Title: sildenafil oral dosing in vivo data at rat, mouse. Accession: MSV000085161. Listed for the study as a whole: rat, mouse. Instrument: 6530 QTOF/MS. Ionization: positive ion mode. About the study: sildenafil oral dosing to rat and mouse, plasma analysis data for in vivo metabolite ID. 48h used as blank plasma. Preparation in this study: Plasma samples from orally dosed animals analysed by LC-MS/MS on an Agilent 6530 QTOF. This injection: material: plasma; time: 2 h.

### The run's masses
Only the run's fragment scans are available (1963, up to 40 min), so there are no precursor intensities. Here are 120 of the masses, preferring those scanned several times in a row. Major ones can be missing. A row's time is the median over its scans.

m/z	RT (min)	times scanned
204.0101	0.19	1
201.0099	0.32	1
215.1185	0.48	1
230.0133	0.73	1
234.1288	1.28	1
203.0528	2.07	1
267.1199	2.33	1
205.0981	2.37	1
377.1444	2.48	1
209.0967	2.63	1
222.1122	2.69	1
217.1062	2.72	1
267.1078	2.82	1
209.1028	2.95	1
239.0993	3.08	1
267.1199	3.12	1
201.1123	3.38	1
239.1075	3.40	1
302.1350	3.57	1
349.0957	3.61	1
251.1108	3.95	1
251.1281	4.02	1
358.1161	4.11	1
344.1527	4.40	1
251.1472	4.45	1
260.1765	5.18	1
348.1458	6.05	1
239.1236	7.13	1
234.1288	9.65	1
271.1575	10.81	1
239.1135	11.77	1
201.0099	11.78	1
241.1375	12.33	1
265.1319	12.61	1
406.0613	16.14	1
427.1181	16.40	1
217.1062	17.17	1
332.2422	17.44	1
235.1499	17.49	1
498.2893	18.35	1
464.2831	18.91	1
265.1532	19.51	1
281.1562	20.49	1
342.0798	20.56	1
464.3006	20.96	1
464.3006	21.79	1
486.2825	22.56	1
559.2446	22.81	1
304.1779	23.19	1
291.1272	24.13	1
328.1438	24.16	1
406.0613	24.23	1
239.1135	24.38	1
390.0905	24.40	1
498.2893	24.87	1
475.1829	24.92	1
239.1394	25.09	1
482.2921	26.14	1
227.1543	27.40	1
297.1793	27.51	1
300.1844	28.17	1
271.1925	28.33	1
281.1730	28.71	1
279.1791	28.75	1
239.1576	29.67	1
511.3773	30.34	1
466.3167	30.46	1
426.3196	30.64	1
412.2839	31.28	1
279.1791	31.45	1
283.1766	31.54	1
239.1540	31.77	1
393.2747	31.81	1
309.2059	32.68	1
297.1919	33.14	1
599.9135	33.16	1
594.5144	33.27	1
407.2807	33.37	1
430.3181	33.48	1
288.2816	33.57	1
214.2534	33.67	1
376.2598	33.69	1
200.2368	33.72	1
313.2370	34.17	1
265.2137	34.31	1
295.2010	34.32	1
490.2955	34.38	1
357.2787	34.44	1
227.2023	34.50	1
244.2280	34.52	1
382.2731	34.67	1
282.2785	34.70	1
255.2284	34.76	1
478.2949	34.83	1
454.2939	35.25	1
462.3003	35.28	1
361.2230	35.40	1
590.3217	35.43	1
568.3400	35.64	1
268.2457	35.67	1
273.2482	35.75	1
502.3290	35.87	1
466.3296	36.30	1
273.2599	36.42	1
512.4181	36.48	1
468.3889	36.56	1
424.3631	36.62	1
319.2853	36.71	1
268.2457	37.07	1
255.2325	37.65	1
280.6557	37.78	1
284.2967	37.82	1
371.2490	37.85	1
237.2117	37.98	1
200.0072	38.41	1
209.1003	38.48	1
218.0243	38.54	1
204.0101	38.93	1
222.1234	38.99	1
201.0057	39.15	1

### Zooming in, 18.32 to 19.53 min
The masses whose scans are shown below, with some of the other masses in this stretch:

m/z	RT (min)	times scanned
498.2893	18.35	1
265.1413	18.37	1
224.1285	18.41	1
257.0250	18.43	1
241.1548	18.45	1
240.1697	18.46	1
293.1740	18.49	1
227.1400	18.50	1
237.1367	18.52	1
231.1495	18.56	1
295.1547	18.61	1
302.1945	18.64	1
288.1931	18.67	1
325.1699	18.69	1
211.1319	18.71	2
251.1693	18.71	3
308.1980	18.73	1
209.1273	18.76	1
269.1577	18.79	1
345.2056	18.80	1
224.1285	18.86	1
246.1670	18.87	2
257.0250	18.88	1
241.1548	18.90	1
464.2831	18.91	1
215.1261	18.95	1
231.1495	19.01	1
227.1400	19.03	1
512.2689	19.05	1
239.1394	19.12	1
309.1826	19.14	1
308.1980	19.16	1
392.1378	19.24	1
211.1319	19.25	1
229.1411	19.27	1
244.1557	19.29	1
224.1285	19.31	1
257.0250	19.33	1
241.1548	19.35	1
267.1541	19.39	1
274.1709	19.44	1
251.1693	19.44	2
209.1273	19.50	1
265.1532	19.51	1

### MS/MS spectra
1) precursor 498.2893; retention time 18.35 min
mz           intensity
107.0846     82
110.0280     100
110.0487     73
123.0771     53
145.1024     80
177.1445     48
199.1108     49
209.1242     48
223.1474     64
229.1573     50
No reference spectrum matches. No formula scored well.

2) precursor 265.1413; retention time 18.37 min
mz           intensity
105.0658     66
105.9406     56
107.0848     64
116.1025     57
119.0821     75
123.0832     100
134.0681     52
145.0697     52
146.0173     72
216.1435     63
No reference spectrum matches. No formula scored well. Neutral losses: C6H10O4 to 119.0821. Low-mass fragments fit 105.0658 C3H9N2O2+.

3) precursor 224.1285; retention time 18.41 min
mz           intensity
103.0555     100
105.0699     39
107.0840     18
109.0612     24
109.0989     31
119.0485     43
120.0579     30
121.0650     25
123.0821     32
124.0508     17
Ion formula C12H18NO3+; adduct and structure open. This scan alone may not settle the call. Some main peaks are unassigned, so the spectrum may be mixed.

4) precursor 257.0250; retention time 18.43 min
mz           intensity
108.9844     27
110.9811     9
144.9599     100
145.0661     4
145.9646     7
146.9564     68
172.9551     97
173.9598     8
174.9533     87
Likely inorganic or metal-containing ion.

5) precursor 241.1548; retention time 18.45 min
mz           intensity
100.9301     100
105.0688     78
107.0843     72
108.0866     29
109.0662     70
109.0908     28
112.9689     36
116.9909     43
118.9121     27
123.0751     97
Best ion formula, uncertain: C12H21N2O3+. This scan alone may not settle the call. Some main peaks are unassigned, so the spectrum may be mixed.

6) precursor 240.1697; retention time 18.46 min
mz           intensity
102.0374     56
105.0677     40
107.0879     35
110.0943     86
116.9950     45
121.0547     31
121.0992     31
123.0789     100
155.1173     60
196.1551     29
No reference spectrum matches. No formula scored well.

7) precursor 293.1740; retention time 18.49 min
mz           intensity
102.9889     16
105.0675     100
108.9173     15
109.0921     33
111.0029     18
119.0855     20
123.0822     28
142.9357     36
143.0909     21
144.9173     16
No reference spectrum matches. No formula scored well. Low-mass fragments fit 119.0855 C9H11+.

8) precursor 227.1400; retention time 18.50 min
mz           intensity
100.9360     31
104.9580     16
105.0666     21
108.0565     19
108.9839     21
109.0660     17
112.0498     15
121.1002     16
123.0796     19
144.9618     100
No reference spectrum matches. No formula scored well.

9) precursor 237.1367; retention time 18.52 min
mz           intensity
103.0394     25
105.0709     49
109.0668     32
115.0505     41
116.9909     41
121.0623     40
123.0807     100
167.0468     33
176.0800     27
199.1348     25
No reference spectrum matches. No formula scored well. Low-mass fragments fit 105.0709 C8H9+.

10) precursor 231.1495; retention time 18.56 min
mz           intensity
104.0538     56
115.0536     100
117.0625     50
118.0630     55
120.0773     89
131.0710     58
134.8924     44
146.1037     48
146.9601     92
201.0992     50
Best ion formula, uncertain: C14H19N2O+. Some main peaks are unassigned, so the spectrum may be mixed.

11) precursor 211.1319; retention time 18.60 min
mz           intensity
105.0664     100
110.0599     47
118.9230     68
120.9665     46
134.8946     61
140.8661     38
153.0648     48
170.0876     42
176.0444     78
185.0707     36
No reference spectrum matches. No formula scored well.

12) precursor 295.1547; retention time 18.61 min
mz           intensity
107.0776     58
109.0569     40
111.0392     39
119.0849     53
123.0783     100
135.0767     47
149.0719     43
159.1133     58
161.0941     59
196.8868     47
Best ion formula, uncertain: C16H23O5+. Some main peaks are unassigned, so the spectrum may be mixed.

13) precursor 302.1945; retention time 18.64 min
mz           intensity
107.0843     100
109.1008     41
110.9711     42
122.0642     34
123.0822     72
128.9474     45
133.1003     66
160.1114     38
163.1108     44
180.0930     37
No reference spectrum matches. No formula scored well. Low-mass fragments fit 109.1008 C8H13+.

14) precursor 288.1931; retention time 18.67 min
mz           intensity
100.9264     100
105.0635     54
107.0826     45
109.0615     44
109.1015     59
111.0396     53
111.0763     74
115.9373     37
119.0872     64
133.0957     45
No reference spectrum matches. No formula scored well. Low-mass fragments fit 109.1015 C8H13+.

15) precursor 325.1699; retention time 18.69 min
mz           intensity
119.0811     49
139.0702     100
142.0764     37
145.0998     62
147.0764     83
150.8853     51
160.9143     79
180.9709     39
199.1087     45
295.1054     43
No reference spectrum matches. No formula scored well. Low-mass fragments fit 147.0764 C5H11N2O3+, 119.0811 C4H11N2O2+.

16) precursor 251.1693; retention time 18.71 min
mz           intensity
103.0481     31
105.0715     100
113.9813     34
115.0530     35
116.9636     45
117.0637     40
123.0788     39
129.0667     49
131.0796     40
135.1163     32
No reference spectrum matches. No formula scored well.

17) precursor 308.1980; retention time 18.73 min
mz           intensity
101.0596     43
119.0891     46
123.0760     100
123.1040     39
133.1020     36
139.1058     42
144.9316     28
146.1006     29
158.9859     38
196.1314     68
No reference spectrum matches. No formula scored well. Low-mass fragments fit 133.1020 C10H13+.

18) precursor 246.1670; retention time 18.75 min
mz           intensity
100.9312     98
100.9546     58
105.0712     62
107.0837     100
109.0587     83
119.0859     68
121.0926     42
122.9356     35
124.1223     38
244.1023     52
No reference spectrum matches. No formula scored well.

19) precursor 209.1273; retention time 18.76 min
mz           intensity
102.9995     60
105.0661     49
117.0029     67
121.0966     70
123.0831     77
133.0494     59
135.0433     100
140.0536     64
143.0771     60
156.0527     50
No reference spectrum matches. No formula scored well. Low-mass fragments fit 121.0966 C4H13N2O2+.

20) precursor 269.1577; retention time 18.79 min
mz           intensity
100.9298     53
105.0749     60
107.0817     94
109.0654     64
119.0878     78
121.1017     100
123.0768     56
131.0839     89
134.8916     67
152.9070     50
Best ion formula, uncertain: C15H25O2S+. Some main peaks are unassigned, so the spectrum may be mixed.

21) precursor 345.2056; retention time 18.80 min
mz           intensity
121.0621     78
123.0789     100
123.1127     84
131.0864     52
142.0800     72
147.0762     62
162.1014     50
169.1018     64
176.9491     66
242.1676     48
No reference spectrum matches. No formula scored well. Low-mass fragments fit 169.1018 C13H13+, 131.0864 C10H11+.

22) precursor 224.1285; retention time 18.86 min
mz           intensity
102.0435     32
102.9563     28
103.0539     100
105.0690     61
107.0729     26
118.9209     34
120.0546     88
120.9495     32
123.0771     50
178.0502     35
Ion formula C12H18NO3+; adduct and structure open. Some main peaks are unassigned, so the spectrum may be mixed.

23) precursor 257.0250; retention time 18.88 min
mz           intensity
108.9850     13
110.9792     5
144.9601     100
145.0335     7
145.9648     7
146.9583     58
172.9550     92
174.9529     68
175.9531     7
Likely inorganic or metal-containing ion.

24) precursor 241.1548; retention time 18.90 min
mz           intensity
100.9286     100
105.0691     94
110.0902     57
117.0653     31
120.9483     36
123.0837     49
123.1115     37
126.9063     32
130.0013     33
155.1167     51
Best ion formula, uncertain: C12H21N2O3+. This scan alone may not settle the call. Some main peaks are unassigned, so the spectrum may be mixed.

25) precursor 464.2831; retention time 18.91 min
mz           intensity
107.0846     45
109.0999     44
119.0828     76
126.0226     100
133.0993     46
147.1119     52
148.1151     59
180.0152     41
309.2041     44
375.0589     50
Best ion formula, uncertain: C26H42NO4S+. Some main peaks are unassigned, so the spectrum may be mixed.

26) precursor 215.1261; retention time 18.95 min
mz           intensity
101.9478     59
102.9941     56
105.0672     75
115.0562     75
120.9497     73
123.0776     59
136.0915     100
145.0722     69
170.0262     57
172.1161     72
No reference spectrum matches. No formula scored well.

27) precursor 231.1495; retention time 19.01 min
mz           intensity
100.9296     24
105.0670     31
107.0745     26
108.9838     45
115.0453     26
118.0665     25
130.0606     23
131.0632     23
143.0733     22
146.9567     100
Best ion formula, uncertain: C14H19N2O+. Some main peaks are unassigned, so the spectrum may be mixed.

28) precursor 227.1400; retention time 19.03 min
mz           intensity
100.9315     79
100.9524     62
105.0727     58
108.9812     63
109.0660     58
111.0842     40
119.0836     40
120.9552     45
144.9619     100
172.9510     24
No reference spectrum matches. No formula scored well.

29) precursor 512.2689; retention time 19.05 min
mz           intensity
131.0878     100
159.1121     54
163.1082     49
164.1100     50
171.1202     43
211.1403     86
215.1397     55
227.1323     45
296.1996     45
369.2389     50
Best ion formula, uncertain: C26H42NO7S+.

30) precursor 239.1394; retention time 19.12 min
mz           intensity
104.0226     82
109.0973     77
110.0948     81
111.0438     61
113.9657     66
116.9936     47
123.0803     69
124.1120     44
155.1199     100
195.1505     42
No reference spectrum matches. No formula scored well. Low-mass fragments fit 124.1120 C8H14N+.

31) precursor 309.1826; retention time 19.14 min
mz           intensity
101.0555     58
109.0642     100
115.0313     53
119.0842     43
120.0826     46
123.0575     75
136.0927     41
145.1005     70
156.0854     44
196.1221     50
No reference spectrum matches. No formula scored well. Low-mass fragments fit 145.1005 C11H13+.

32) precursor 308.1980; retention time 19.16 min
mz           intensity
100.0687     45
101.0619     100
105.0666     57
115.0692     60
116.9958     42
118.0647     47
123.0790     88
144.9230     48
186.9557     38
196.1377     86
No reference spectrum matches. No formula scored well. Low-mass fragments fit 118.0647 C8H8N+.

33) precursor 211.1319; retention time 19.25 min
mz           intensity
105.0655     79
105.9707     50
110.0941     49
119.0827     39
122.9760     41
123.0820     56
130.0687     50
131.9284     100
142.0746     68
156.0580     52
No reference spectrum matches. No formula scored well.

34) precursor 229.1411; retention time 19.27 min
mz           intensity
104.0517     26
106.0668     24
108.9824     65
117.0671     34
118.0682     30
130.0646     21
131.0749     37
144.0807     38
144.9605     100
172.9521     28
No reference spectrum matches. No formula scored well.

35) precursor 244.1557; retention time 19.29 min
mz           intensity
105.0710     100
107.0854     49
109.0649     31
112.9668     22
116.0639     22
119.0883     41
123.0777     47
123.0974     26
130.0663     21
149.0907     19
Best ion formula, uncertain: C12H22NO4+. Some main peaks are unassigned, so the spectrum may be mixed.

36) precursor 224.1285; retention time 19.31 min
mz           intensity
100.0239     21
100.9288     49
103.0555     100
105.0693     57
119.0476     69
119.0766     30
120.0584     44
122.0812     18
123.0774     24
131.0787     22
Ion formula C12H18NO3+; adduct and structure open. This scan alone may not settle the call. Some main peaks are unassigned, so the spectrum may be mixed.

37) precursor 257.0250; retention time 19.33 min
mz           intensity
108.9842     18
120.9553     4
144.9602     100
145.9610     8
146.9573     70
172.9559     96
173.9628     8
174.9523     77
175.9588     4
Likely inorganic or metal-containing ion.

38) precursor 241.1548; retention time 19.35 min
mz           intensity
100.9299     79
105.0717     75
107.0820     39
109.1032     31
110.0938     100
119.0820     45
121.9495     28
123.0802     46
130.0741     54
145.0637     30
Best ion formula, uncertain: C12H21N2O3+. Some main peaks are unassigned, so the spectrum may be mixed.

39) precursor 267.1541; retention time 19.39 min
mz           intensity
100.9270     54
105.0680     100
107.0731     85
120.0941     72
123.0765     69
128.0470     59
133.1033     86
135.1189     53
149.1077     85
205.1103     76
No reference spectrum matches. No formula scored well.

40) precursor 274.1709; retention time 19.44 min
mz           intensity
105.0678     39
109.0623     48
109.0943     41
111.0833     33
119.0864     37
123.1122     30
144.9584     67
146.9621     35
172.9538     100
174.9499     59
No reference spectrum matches. No formula scored well.

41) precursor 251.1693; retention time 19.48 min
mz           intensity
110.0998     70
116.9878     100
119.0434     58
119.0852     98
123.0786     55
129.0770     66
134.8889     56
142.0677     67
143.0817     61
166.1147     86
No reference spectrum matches. No formula scored well.

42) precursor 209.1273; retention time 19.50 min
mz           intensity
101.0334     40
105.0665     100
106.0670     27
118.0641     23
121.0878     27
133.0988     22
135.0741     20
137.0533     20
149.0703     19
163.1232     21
Possibly a dimer of the ion at 105.0665. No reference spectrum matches. No formula scored well. Neutral losses: C3H9NO2 to 118.0641. Low-mass fragments fit 163.1232 C10H15N2+.

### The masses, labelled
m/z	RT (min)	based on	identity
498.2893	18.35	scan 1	no label
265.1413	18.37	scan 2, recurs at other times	no label (perhaps background, or a peak's tail)
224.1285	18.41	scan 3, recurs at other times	probably C12H18NO3+ (the spectrum may be mixed) (perhaps background, or a peak's tail)
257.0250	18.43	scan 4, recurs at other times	probably an inorganic or metal-containing ion (perhaps background, or a peak's tail)
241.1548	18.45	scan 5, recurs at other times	tentatively C12H21N2O3+ (the spectrum may be mixed) (perhaps background, or a peak's tail)
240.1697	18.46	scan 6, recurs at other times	no label (perhaps background, or a peak's tail)
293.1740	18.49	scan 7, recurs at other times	no label (perhaps background, or a peak's tail)
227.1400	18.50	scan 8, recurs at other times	no label (perhaps background, or a peak's tail)
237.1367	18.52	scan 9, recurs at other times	no label (perhaps background, or a peak's tail)
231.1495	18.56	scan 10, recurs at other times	tentatively C14H19N2O+ (the spectrum may be mixed) (perhaps background, or a peak's tail)
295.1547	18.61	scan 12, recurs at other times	tentatively C16H23O5+ (the spectrum may be mixed) (perhaps background, or a peak's tail)
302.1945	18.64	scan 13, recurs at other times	no label (perhaps background, or a peak's tail)
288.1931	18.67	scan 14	no label
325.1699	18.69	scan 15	no label
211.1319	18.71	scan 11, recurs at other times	no label (perhaps background, or a peak's tail)
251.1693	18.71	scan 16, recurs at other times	no label (perhaps background, or a peak's tail)
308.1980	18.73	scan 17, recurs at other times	no label (perhaps background, or a peak's tail)
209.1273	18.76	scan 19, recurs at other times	no label (perhaps background, or a peak's tail)
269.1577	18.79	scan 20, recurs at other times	tentatively C15H25O2S+ (the spectrum may be mixed) (perhaps background, or a peak's tail)
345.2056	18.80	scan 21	no label
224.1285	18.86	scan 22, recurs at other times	probably C12H18NO3+ (the spectrum may be mixed) (perhaps background, or a peak's tail)
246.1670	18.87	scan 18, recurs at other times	no label (perhaps background, or a peak's tail)
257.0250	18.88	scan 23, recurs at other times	probably an inorganic or metal-containing ion (perhaps background, or a peak's tail)
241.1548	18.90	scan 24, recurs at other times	tentatively C12H21N2O3+ (the spectrum may be mixed) (perhaps background, or a peak's tail)
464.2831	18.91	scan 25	tentatively C26H42NO4S+ (the spectrum may be mixed)
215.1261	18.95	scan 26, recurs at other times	no label (perhaps background, or a peak's tail)
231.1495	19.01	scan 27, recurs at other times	tentatively C14H19N2O+ (the spectrum may be mixed) (perhaps background, or a peak's tail)
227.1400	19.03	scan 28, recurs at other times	no label (perhaps background, or a peak's tail)
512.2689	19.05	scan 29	tentatively C26H42NO7S+
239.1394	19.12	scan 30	no label
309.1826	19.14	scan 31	no label
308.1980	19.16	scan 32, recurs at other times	no label (perhaps background, or a peak's tail)
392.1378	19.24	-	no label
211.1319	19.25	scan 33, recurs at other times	no label (perhaps background, or a peak's tail)
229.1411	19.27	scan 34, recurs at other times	no label (perhaps background, or a peak's tail)
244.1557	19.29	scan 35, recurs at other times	tentatively C12H22NO4+ (the spectrum may be mixed) (perhaps background, or a peak's tail)
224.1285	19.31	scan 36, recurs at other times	probably C12H18NO3+ (the spectrum may be mixed) (perhaps background, or a peak's tail)
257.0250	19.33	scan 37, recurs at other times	probably an inorganic or metal-containing ion (perhaps background, or a peak's tail)
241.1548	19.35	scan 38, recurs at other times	tentatively C12H21N2O3+ (the spectrum may be mixed) (perhaps background, or a peak's tail)
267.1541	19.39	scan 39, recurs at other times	no label (perhaps background, or a peak's tail)
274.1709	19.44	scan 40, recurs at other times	no label (perhaps background, or a peak's tail)
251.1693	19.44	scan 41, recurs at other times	no label (perhaps background, or a peak's tail)
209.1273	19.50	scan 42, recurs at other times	no label (perhaps background, or a peak's tail)
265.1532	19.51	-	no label